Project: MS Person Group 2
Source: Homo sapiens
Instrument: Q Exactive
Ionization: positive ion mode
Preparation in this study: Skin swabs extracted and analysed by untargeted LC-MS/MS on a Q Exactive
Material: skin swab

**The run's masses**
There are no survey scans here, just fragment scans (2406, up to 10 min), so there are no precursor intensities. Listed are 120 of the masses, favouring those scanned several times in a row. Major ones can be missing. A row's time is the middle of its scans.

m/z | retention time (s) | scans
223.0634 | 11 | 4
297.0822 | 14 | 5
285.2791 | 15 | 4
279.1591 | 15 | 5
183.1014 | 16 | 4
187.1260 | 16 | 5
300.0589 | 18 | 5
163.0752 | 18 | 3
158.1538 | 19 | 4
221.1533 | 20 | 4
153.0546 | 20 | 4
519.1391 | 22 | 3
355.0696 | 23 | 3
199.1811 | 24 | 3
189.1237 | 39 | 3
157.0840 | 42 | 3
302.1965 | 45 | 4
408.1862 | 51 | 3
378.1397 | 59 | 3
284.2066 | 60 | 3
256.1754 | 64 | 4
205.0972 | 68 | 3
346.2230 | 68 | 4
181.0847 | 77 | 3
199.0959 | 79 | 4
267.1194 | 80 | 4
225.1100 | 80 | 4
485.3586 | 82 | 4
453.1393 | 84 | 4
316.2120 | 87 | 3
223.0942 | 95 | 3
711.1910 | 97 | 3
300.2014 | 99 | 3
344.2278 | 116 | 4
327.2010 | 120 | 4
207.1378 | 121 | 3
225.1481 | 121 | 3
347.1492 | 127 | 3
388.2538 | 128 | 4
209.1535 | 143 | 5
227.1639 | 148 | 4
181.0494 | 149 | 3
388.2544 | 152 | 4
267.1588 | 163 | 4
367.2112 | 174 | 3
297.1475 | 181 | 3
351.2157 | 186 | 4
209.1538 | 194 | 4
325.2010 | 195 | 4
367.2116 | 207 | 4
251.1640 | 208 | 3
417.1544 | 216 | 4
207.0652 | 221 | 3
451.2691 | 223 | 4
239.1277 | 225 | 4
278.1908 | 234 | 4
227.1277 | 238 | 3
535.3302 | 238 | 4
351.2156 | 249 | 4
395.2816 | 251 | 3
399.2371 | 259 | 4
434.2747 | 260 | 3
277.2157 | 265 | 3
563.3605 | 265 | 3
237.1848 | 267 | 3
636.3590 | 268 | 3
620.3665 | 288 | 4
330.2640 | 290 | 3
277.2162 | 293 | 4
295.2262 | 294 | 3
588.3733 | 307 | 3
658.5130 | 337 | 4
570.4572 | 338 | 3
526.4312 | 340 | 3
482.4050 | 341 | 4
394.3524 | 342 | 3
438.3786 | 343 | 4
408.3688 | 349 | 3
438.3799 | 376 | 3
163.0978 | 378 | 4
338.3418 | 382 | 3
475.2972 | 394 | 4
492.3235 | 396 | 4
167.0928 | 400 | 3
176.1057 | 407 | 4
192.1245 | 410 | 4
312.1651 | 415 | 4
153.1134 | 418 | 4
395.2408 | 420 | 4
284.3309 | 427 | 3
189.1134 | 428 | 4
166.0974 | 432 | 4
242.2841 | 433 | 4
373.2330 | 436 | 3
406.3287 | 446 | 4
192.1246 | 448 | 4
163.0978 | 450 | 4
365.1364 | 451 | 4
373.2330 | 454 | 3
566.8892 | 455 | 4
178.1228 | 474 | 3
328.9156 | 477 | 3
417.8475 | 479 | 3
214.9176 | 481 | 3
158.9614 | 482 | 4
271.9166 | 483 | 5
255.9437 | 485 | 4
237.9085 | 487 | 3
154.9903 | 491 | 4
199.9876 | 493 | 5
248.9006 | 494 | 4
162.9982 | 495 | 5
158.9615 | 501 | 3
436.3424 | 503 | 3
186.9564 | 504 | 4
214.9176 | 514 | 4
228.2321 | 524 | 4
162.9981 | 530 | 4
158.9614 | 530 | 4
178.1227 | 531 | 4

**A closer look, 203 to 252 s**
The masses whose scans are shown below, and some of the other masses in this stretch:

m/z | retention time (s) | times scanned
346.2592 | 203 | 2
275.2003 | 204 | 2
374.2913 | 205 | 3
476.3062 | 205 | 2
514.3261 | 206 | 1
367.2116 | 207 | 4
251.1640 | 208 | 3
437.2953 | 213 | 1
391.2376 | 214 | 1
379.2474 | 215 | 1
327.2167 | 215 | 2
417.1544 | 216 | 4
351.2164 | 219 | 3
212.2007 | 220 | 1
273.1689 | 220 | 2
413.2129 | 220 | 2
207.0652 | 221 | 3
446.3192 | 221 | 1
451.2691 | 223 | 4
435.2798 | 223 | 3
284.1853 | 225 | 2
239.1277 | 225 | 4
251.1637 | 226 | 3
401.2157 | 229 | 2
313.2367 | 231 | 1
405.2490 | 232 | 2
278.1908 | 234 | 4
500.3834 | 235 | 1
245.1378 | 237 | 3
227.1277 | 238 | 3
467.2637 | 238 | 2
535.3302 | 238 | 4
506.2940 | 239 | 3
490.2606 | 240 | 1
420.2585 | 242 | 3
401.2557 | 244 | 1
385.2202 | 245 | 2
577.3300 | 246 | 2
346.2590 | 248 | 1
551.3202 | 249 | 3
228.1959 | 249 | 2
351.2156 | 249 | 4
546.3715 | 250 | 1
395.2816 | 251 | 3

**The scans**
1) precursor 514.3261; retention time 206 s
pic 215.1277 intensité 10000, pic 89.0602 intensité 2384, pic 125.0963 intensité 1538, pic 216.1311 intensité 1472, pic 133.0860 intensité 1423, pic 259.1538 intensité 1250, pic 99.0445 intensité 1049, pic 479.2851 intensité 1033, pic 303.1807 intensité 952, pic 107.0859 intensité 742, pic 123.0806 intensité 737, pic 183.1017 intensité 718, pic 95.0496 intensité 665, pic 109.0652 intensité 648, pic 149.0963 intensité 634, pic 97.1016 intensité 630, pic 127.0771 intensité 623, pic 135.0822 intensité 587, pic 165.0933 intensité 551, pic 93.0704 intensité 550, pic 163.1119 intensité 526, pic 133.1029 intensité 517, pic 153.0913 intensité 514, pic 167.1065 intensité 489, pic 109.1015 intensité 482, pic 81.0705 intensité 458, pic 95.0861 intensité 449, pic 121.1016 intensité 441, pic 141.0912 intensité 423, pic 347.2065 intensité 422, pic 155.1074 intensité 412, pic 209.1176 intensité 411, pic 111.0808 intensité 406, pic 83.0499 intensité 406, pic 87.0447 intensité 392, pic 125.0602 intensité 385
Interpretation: Small ions: 163.1119 C11H15O+, 149.0963 C10H13O+, 133.0860 C6H13O3+, 109.0652 C7H9O+, 107.0859 C8H11+, 99.0445 C5H7O2+, 97.1016 C7H13+, 95.0496 C6H7O+, 93.0704 C7H9+, 89.0602 C4H9O2+.

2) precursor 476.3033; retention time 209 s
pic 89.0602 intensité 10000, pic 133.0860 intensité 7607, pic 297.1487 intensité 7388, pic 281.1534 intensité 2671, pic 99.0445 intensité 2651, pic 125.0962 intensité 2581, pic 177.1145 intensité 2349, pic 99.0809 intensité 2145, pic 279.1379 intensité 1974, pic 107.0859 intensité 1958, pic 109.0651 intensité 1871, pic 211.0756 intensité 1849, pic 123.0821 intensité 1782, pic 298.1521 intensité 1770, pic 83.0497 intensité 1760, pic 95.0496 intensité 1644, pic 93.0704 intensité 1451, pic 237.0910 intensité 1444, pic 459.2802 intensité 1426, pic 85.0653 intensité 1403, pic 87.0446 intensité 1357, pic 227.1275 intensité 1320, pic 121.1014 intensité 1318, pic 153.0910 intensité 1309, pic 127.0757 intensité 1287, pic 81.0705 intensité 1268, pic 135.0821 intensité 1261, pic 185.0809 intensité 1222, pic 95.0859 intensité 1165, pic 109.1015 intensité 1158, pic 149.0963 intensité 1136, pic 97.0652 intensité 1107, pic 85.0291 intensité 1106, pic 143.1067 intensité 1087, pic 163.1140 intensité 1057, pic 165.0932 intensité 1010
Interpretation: Small ions: 149.0963 C10H13O+, 143.1067 C8H15O2+, 133.0860 C6H13O3+, 127.0757 C7H11O2+, 121.1014 C9H13+, 109.1015 C8H13+, 109.0651 C7H9O+, 107.0859 C8H11+, 99.0809 C6H11O+, 99.0445 C5H7O2+, 97.0652 C6H9O+, 95.0859 C7H11+, 95.0496 C6H7O+, 93.0704 C7H9+, 89.0602 C4H9O2+, 87.0446 C4H7O2+, 85.0653 C5H9O+, 85.0291 C4H5O2+, 83.0497 C5H7O+, 81.0705 C6H9+.

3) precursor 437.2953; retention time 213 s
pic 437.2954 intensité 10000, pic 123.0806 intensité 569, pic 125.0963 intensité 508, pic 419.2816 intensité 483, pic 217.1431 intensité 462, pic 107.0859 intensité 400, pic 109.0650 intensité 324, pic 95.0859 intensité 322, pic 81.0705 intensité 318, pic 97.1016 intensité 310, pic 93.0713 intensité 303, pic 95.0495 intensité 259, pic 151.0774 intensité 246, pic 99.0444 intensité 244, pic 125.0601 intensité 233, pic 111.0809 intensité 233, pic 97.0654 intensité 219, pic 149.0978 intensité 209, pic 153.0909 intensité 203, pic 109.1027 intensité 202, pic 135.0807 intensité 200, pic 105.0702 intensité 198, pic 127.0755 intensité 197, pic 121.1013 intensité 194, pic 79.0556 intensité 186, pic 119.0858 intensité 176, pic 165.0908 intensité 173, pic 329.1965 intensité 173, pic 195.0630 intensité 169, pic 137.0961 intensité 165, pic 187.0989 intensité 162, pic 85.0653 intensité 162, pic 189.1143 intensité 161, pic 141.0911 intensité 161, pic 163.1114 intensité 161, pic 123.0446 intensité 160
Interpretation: Small ions: 141.0911 C8H13O2+, 137.0961 C9H13O+, 127.0755 C7H11O2+, 125.0601 C7H9O2+, 123.0446 C7H7O2+, 121.1013 C9H13+, 119.0858 C9H11+, 111.0809 C7H11O+, 109.0650 C7H9O+, 107.0859 C8H11+, 105.0702 C8H9+, 99.0444 C5H7O2+, 97.1016 C7H13+, 97.0654 C6H9O+, 95.0859 C7H11+, 95.0495 C6H7O+, 85.0653 C5H9O+, 81.0705 C6H9+.

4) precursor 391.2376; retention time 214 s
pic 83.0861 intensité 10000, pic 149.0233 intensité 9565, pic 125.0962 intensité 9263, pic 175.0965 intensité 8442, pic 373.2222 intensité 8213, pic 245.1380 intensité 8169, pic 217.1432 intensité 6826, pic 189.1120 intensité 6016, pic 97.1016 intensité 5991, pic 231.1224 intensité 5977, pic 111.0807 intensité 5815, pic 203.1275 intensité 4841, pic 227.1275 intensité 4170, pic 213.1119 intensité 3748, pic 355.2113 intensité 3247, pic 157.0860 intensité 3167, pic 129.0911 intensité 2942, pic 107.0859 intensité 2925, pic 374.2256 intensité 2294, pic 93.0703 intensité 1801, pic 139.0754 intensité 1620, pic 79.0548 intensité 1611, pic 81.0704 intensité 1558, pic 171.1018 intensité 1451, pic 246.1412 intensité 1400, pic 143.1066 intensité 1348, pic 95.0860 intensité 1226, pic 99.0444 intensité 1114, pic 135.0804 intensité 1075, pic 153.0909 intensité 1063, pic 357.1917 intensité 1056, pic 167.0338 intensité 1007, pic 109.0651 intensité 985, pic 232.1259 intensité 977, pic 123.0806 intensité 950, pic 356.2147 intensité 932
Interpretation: Ranked ion formulas (unconfirmed): C17H35N4O4S+ 0.16. Small ions: 171.1018 C9H15O3+, 157.0860 C8H13O3+, 143.1066 C8H15O2+, 129.0911 C7H13O2+, 111.0807 C7H11O+, 109.0651 C7H9O+, 107.0859 C8H11+, 99.0444 C5H7O2+, 97.1016 C7H13+, 95.0860 C7H11+, 93.0703 C7H9+, 83.0861 C6H11+, 81.0704 C6H9+, 79.0548 C6H7+.

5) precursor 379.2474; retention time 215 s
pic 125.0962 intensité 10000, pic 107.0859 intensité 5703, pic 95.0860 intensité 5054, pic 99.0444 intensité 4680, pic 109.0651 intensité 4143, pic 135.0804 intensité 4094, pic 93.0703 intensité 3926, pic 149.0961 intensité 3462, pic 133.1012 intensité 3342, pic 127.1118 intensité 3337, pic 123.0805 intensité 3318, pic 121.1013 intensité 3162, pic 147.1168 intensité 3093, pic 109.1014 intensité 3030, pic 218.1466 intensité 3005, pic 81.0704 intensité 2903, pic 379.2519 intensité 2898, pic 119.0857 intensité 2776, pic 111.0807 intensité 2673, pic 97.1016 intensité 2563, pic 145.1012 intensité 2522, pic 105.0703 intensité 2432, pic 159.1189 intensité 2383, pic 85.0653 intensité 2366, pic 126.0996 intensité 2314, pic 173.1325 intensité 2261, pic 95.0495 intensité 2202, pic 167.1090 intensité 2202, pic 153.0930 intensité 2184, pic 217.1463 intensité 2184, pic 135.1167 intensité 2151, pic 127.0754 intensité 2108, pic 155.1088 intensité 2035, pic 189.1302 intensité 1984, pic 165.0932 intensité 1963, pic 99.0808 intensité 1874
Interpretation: Likely formula C22H34O5 ([M+H]+, ion C22H35O5+).
Peak formulas, by exact mass: 81.0704: C6H9+; 85.0653: C5H9O+; 93.0703: C7H9+; 95.0495: C6H7O+; 95.0860: C7H11+; 97.1016: C7H13+; 99.0444: C5H7O2+; 99.0808: C6H11O+; 105.0703: C8H9+; 107.0859: C8H11+; 109.0651: C7H9O+; 109.1014: C8H13+; 111.0807: C7H11O+; 119.0857: C9H11+; 121.1013: C9H13+; 127.0754: C7H11O2+; 127.1118: C8H15O+; 133.1012: C10H13+; 135.1167: C10H15+; 145.1012: C11H13+; 147.1168: C11H15+; 149.0961: C10H13O+; 173.1325: C13H17+; 379.2519: C22H35O5+ precursor

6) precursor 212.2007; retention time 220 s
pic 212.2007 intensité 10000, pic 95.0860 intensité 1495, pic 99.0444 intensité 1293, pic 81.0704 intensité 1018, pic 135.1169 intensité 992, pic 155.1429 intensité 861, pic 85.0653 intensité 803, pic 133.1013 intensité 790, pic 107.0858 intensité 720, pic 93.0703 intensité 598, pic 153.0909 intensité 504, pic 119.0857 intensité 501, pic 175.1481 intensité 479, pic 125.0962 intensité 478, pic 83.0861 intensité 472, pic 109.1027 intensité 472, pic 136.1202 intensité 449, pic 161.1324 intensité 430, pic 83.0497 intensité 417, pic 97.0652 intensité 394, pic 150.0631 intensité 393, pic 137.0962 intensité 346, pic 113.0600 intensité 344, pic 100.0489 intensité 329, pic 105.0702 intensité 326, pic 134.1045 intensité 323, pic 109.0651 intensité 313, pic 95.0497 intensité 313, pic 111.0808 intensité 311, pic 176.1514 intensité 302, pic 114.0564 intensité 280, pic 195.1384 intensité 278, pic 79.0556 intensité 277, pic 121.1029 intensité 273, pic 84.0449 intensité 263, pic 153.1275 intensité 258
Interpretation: Likely formula C13H25NO ([M+H]+, ion C13H26NO+).

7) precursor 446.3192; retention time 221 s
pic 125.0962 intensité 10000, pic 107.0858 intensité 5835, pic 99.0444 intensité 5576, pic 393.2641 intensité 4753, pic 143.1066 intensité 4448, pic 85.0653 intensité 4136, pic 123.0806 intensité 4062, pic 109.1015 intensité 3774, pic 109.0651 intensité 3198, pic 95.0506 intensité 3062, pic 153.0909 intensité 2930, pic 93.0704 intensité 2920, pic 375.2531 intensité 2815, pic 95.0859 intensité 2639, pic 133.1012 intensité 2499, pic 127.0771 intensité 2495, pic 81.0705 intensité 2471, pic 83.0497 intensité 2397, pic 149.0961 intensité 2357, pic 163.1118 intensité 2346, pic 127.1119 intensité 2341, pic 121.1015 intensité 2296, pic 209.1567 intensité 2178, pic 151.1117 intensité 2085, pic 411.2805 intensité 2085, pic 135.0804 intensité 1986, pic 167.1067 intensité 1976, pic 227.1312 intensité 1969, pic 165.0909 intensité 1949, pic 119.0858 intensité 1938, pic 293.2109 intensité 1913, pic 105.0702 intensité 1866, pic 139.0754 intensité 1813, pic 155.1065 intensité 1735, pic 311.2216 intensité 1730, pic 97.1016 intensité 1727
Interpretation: Small ions: 163.1118 C11H15O+, 151.1117 C10H15O+, 149.0961 C10H13O+, 143.1066 C8H15O2+, 133.1012 C10H13+, 127.1119 C8H15O+, 121.1015 C9H13+, 119.0858 C9H11+, 109.1015 C8H13+, 109.0651 C7H9O+, 107.0858 C8H11+, 105.0702 C8H9+, 99.0444 C5H7O2+, 97.1016 C7H13+, 95.0859 C7H11+, 93.0704 C7H9+, 85.0653 C5H9O+, 83.0497 C5H7O+, 81.0705 C6H9+.

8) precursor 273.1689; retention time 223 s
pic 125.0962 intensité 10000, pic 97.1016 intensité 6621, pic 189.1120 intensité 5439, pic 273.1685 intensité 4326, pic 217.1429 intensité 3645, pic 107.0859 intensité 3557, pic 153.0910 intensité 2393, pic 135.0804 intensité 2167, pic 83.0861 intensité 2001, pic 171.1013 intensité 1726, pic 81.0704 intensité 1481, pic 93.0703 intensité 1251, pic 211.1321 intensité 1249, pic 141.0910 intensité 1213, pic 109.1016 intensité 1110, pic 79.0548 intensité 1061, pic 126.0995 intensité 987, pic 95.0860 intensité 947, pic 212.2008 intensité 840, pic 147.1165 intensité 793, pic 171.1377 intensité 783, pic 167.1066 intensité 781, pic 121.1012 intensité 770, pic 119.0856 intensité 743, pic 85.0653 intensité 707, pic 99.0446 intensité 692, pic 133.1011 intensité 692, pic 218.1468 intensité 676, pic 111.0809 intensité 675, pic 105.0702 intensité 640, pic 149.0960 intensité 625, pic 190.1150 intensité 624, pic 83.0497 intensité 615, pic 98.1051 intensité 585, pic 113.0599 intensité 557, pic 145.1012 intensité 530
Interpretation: Likely formula C14H24O5 ([M+H]+, ion C14H25O5+).
Peak formulas, by exact mass: 79.0548: C6H7+; 81.0704: C6H9+; 83.0497: C5H7O+; 83.0861: C6H11+; 85.0653: C5H9O+; 93.0703: C7H9+; 95.0860: C7H11+; 97.1016: C7H13+; 99.0446: C5H7O2+; 105.0702: C8H9+; 107.0859: C8H11+; 109.1016: C8H13+; 111.0809: C7H11O+; 113.0599: C6H9O2+; 119.0856: C9H11+; 121.1012: C9H13+; 133.1011: C10H13+; 141.0910: C8H13O2+; 145.1012: C11H13+; 147.1165: C11H15+; 149.0960: C10H13O+; 153.0910: C9H13O2+; 167.1066: C10H15O2+; 171.1013: C9H15O3+; 171.1377: C10H19O2+; 189.1120: C9H17O4+ (C5H8O lost); 211.1321: C12H19O3+ (C2H6O2 lost); 217.1429: C11H21O4+ (C3H4O lost); 273.1685: C14H25O5+ precursor

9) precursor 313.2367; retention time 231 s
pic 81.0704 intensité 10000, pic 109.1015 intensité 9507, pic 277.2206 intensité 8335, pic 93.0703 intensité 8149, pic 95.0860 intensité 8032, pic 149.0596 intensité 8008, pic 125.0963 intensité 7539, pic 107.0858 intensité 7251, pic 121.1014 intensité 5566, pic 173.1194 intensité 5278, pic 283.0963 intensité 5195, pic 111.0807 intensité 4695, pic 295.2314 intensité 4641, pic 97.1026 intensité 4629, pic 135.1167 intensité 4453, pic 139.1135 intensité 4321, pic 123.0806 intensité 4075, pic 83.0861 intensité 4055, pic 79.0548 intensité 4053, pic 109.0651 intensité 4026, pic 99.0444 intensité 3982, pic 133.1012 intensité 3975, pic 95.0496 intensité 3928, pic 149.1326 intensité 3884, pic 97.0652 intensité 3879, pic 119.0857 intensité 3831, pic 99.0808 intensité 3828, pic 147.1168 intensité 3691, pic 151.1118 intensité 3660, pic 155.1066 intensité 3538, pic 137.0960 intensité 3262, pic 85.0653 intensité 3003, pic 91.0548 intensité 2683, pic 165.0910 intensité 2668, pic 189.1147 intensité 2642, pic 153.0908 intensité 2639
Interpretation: Ion formula C18H33O4+; adduct and structure open.
Peak formulas, by exact mass: 79.0548: C6H7+; 81.0704: C6H9+; 83.0861: C6H11+; 85.0653: C5H9O+; 91.0548: C7H7+; 93.0703: C7H9+; 95.0496: C6H7O+; 95.0860: C7H11+; 97.0652: C6H9O+; 99.0444: C5H7O2+; 99.0808: C6H11O+; 107.0858: C8H11+; 109.0651: C7H9O+; 109.1015: C8H13+; 111.0807: C7H11O+; 119.0857: C9H11+; 121.1014: C9H13+; 133.1012: C10H13+; 135.1167: C10H15+; 137.0960: C9H13O+; 147.1168: C11H15+; 149.0596: C9H9O2+; 149.1326: C11H17+; 151.1118: C10H15O+; 153.0908: C9H13O2+; 155.1066: C9H15O2+; 165.0910: C10H13O2+

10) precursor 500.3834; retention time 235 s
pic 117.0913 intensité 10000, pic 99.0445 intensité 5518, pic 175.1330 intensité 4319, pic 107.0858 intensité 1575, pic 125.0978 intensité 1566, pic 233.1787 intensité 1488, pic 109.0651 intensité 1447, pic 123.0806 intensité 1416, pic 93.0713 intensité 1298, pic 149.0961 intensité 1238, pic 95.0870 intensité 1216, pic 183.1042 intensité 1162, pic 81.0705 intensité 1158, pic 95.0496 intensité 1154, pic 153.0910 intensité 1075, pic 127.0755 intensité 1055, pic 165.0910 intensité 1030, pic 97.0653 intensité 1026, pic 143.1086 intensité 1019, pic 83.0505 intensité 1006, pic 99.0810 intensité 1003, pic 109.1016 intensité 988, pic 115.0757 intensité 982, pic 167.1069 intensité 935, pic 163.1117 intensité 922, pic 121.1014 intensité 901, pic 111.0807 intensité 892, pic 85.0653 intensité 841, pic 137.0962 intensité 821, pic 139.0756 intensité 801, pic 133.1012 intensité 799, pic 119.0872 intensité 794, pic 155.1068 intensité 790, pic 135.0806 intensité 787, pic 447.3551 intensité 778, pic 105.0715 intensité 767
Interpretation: Ranked ion formulas (unconfirmed): C30H50N3O3+ 0.53. If right, neutral C30H49N3O3, [M+H]+. Under C30H50N3O3+: assigned product ions: 175.1330 C9H19O3+, 167.1069 C10H15O2+, 165.0910 C10H13O2+, 163.1117 C11H15O+, 155.1068 C9H15O2+, 153.0910 C9H13O2+, 149.0961 C10H13O+, 139.0756 C8H11O2+, 137.0962 C9H13O+, 133.1012 C10H13+, 127.0755 C7H11O2+, 121.1014 C9H13+, 117.0913 C6H13O2+, 115.0757 C6H11O2+, 111.0807 C7H11O+, 109.1016 C8H13+, 109.0651 C7H9O+, 107.0858 C8H11+, 99.0810 C6H11O+, 99.0445 C5H7O2+, 97.0653 C6H9O+, 95.0496 C6H7O+, 85.0653 C5H9O+, 81.0705 C6H9+.

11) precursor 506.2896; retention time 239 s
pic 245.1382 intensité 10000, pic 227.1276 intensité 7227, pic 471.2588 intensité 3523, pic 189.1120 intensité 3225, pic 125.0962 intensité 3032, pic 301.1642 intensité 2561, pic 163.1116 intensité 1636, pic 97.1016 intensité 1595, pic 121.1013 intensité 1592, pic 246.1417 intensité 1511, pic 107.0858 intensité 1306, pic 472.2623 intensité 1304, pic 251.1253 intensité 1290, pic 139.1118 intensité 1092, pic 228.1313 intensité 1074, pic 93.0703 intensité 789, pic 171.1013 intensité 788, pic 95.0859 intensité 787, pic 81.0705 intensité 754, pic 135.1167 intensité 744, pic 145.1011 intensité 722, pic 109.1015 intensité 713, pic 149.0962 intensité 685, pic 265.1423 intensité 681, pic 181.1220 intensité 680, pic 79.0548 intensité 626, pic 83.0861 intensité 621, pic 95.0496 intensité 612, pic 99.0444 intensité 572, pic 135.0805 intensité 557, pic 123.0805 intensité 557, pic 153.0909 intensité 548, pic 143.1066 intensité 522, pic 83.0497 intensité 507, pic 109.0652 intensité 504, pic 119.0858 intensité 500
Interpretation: Small ions: 149.0962 C10H13O+, 145.1011 C11H13+, 143.1066 C8H15O2+, 139.1118 C9H15O+, 135.1167 C10H15+, 121.1013 C9H13+, 109.1015 C8H13+, 109.0652 C7H9O+, 107.0858 C8H11+, 99.0444 C5H7O2+, 97.1016 C7H13+, 95.0859 C7H11+, 95.0496 C6H7O+, 93.0703 C7H9+, 83.0861 C6H11+, 83.0497 C5H7O+, 81.0705 C6H9+, 79.0548 C6H7+.

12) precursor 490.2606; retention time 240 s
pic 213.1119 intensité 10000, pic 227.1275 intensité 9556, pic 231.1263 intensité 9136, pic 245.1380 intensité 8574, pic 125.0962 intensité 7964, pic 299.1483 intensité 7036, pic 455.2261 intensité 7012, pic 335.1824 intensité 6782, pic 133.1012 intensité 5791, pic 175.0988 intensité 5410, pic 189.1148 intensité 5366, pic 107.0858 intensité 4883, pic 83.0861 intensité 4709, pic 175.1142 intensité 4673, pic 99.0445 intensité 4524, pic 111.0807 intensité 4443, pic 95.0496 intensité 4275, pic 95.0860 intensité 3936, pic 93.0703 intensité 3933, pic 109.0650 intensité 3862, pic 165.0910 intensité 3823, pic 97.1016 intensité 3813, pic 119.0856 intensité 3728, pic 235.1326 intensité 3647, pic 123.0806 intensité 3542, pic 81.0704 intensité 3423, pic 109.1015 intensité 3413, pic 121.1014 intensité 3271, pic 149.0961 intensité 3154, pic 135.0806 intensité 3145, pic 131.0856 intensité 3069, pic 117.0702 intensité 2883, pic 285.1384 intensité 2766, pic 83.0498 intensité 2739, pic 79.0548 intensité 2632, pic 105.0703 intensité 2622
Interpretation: Small ions: 149.0961 C10H13O+, 133.1012 C10H13+, 131.0856 C10H11+, 121.1014 C9H13+, 119.0856 C9H11+, 117.0702 C9H9+, 111.0807 C7H11O+, 109.1015 C8H13+, 109.0650 C7H9O+, 107.0858 C8H11+, 105.0703 C8H9+, 99.0445 C5H7O2+, 97.1016 C7H13+, 95.0860 C7H11+, 95.0496 C6H7O+, 93.0703 C7H9+, 83.0861 C6H11+, 83.0498 C5H7O+, 81.0704 C6H9+, 79.0548 C6H7+.

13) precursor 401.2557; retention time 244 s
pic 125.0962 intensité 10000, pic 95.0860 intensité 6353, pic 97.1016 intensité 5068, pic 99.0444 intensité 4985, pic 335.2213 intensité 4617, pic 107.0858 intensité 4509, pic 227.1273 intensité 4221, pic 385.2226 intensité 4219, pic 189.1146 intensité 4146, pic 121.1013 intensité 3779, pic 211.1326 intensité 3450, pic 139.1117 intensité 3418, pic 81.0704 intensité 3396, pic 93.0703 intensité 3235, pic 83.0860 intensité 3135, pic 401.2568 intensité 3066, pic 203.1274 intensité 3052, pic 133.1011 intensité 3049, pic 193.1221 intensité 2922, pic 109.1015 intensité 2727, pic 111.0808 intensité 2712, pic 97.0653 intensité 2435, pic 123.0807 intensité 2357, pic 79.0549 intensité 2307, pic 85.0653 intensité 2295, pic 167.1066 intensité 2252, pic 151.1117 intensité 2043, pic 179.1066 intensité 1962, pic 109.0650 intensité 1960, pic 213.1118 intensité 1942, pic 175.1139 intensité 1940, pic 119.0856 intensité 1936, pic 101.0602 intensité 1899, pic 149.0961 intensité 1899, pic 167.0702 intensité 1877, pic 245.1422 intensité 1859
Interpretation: Small ions: 151.1117 C10H15O+, 149.0961 C10H13O+, 139.1117 C9H15O+, 133.1011 C10H13+, 121.1013 C9H13+, 119.0856 C9H11+, 111.0808 C7H11O+, 109.1015 C8H13+, 109.0650 C7H9O+, 107.0858 C8H11+, 101.0602 C5H9O2+, 99.0444 C5H7O2+, 97.1016 C7H13+, 97.0653 C6H9O+, 95.0860 C7H11+, 93.0703 C7H9+, 85.0653 C5H9O+, 83.0860 C6H11+, 81.0704 C6H9+, 79.0549 C6H7+.

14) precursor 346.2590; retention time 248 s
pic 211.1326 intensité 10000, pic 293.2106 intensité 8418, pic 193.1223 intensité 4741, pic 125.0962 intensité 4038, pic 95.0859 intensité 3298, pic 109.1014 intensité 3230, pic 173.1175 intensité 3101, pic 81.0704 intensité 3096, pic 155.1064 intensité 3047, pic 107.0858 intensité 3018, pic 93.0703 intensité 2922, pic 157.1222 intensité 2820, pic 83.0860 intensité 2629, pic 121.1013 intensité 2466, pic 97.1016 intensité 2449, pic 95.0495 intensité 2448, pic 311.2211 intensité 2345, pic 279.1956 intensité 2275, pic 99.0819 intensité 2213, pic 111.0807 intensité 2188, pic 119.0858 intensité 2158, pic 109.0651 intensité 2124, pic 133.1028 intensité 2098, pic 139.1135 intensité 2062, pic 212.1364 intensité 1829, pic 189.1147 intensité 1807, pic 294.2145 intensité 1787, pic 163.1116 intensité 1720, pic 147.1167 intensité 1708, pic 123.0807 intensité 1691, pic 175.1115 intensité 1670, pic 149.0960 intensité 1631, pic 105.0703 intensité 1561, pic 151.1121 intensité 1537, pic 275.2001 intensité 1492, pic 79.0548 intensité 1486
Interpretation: Likely formula C18H32O5 ([M+NH4]+, ion C18H36NO5+).
Peak formulas, by exact mass: 79.0548: C6H7+; 81.0704: C6H9+; 83.0860: C6H11+; 93.0703: C7H9+; 95.0495: C6H7O+; 95.0859: C7H11+; 97.1016: C7H13+; 105.0703: C8H9+; 107.0858: C8H11+; 109.0651: C7H9O+; 109.1014: C8H13+; 111.0807: C7H11O+; 119.0858: C9H11+; 121.1013: C9H13+; 147.1167: C11H15+; 149.0960: C10H13O+; 151.1121: C10H15O+; 155.1064: C9H15O2+; 157.1222: C9H17O2+; 163.1116: C11H15O+; 173.1175: C9H17O3+; 175.1115: C12H15O+; 189.1147: C12H15NO+•; 275.2001: C18H27O2+; 279.1956: C17H27O3+; 293.2106: C18H29O3+ (2 H2O + NH3 lost); 311.2211: C18H31O4+ (H2O + NH3 lost)

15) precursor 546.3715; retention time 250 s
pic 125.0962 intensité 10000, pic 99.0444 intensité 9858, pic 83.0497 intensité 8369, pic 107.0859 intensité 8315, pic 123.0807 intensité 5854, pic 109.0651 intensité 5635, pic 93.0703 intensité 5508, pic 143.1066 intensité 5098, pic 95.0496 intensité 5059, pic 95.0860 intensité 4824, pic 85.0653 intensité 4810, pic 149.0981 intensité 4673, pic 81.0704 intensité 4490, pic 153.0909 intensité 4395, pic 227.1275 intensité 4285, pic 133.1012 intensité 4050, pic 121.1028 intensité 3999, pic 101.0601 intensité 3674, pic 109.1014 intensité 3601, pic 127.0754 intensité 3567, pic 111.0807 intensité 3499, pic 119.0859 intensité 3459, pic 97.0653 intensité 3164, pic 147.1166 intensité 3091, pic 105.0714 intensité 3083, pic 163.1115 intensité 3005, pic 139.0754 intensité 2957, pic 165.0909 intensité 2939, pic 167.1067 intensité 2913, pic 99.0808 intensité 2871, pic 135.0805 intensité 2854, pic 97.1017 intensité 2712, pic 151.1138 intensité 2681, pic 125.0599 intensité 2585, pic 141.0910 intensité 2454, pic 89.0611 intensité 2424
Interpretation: Small ions: 147.1166 C11H15+, 143.1066 C8H15O2+, 141.0910 C8H13O2+, 133.1012 C10H13+, 127.0754 C7H11O2+, 125.0599 C7H9O2+, 119.0859 C9H11+, 111.0807 C7H11O+, 109.1014 C8H13+, 109.0651 C7H9O+, 107.0859 C8H11+, 101.0601 C5H9O2+, 99.0808 C6H11O+, 99.0444 C5H7O2+, 97.1017 C7H13+, 97.0653 C6H9O+, 95.0860 C7H11+, 95.0496 C6H7O+, 93.0703 C7H9+, 85.0653 C5H9O+, 83.0497 C5H7O+, 81.0704 C6H9+.

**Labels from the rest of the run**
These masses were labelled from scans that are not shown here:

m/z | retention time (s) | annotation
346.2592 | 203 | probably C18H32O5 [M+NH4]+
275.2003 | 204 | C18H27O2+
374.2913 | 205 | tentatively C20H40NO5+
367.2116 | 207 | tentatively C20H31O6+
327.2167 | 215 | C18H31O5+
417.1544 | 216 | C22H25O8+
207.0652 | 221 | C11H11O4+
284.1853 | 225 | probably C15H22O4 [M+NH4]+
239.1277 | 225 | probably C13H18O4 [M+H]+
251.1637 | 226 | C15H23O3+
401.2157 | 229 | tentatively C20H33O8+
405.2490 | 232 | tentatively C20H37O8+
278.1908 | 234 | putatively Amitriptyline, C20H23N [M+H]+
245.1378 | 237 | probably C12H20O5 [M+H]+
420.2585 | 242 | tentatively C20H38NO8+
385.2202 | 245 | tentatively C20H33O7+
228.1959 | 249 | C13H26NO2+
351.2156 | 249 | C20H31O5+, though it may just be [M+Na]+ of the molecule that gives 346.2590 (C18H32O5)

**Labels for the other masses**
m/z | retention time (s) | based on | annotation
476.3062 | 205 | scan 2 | no label
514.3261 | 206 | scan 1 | no label
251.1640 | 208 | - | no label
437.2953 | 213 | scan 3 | no label
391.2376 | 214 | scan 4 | no label
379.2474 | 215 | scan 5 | probably C22H34O5 [M+H]+
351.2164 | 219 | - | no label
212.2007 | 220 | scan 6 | probably C13H25NO [M+H]+
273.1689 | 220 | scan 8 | probably C14H24O5 [M+H]+
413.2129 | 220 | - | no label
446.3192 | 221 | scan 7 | no label
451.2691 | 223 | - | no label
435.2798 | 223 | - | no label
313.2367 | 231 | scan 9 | C18H33O4+
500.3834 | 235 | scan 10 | no label
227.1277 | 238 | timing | probably [M+H-H2O]+ of the molecule that gives 245.1378 (C12H20O5)
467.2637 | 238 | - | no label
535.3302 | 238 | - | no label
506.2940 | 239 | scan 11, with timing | probably [2M+NH4]+ of the molecule that gives 245.1378 (C12H20O5)
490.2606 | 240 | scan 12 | no label
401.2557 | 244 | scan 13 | no label
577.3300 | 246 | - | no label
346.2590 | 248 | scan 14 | probably C18H32O5 [M+NH4]+
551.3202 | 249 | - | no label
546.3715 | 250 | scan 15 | no label
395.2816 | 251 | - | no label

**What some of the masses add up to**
- At 237 s, 3 masses probably come from one molecule, C12H20O5: 245.1378 [M+H]+, 227.1277 [M+H-H2O]+ and 506.2940 [2M+NH4]+.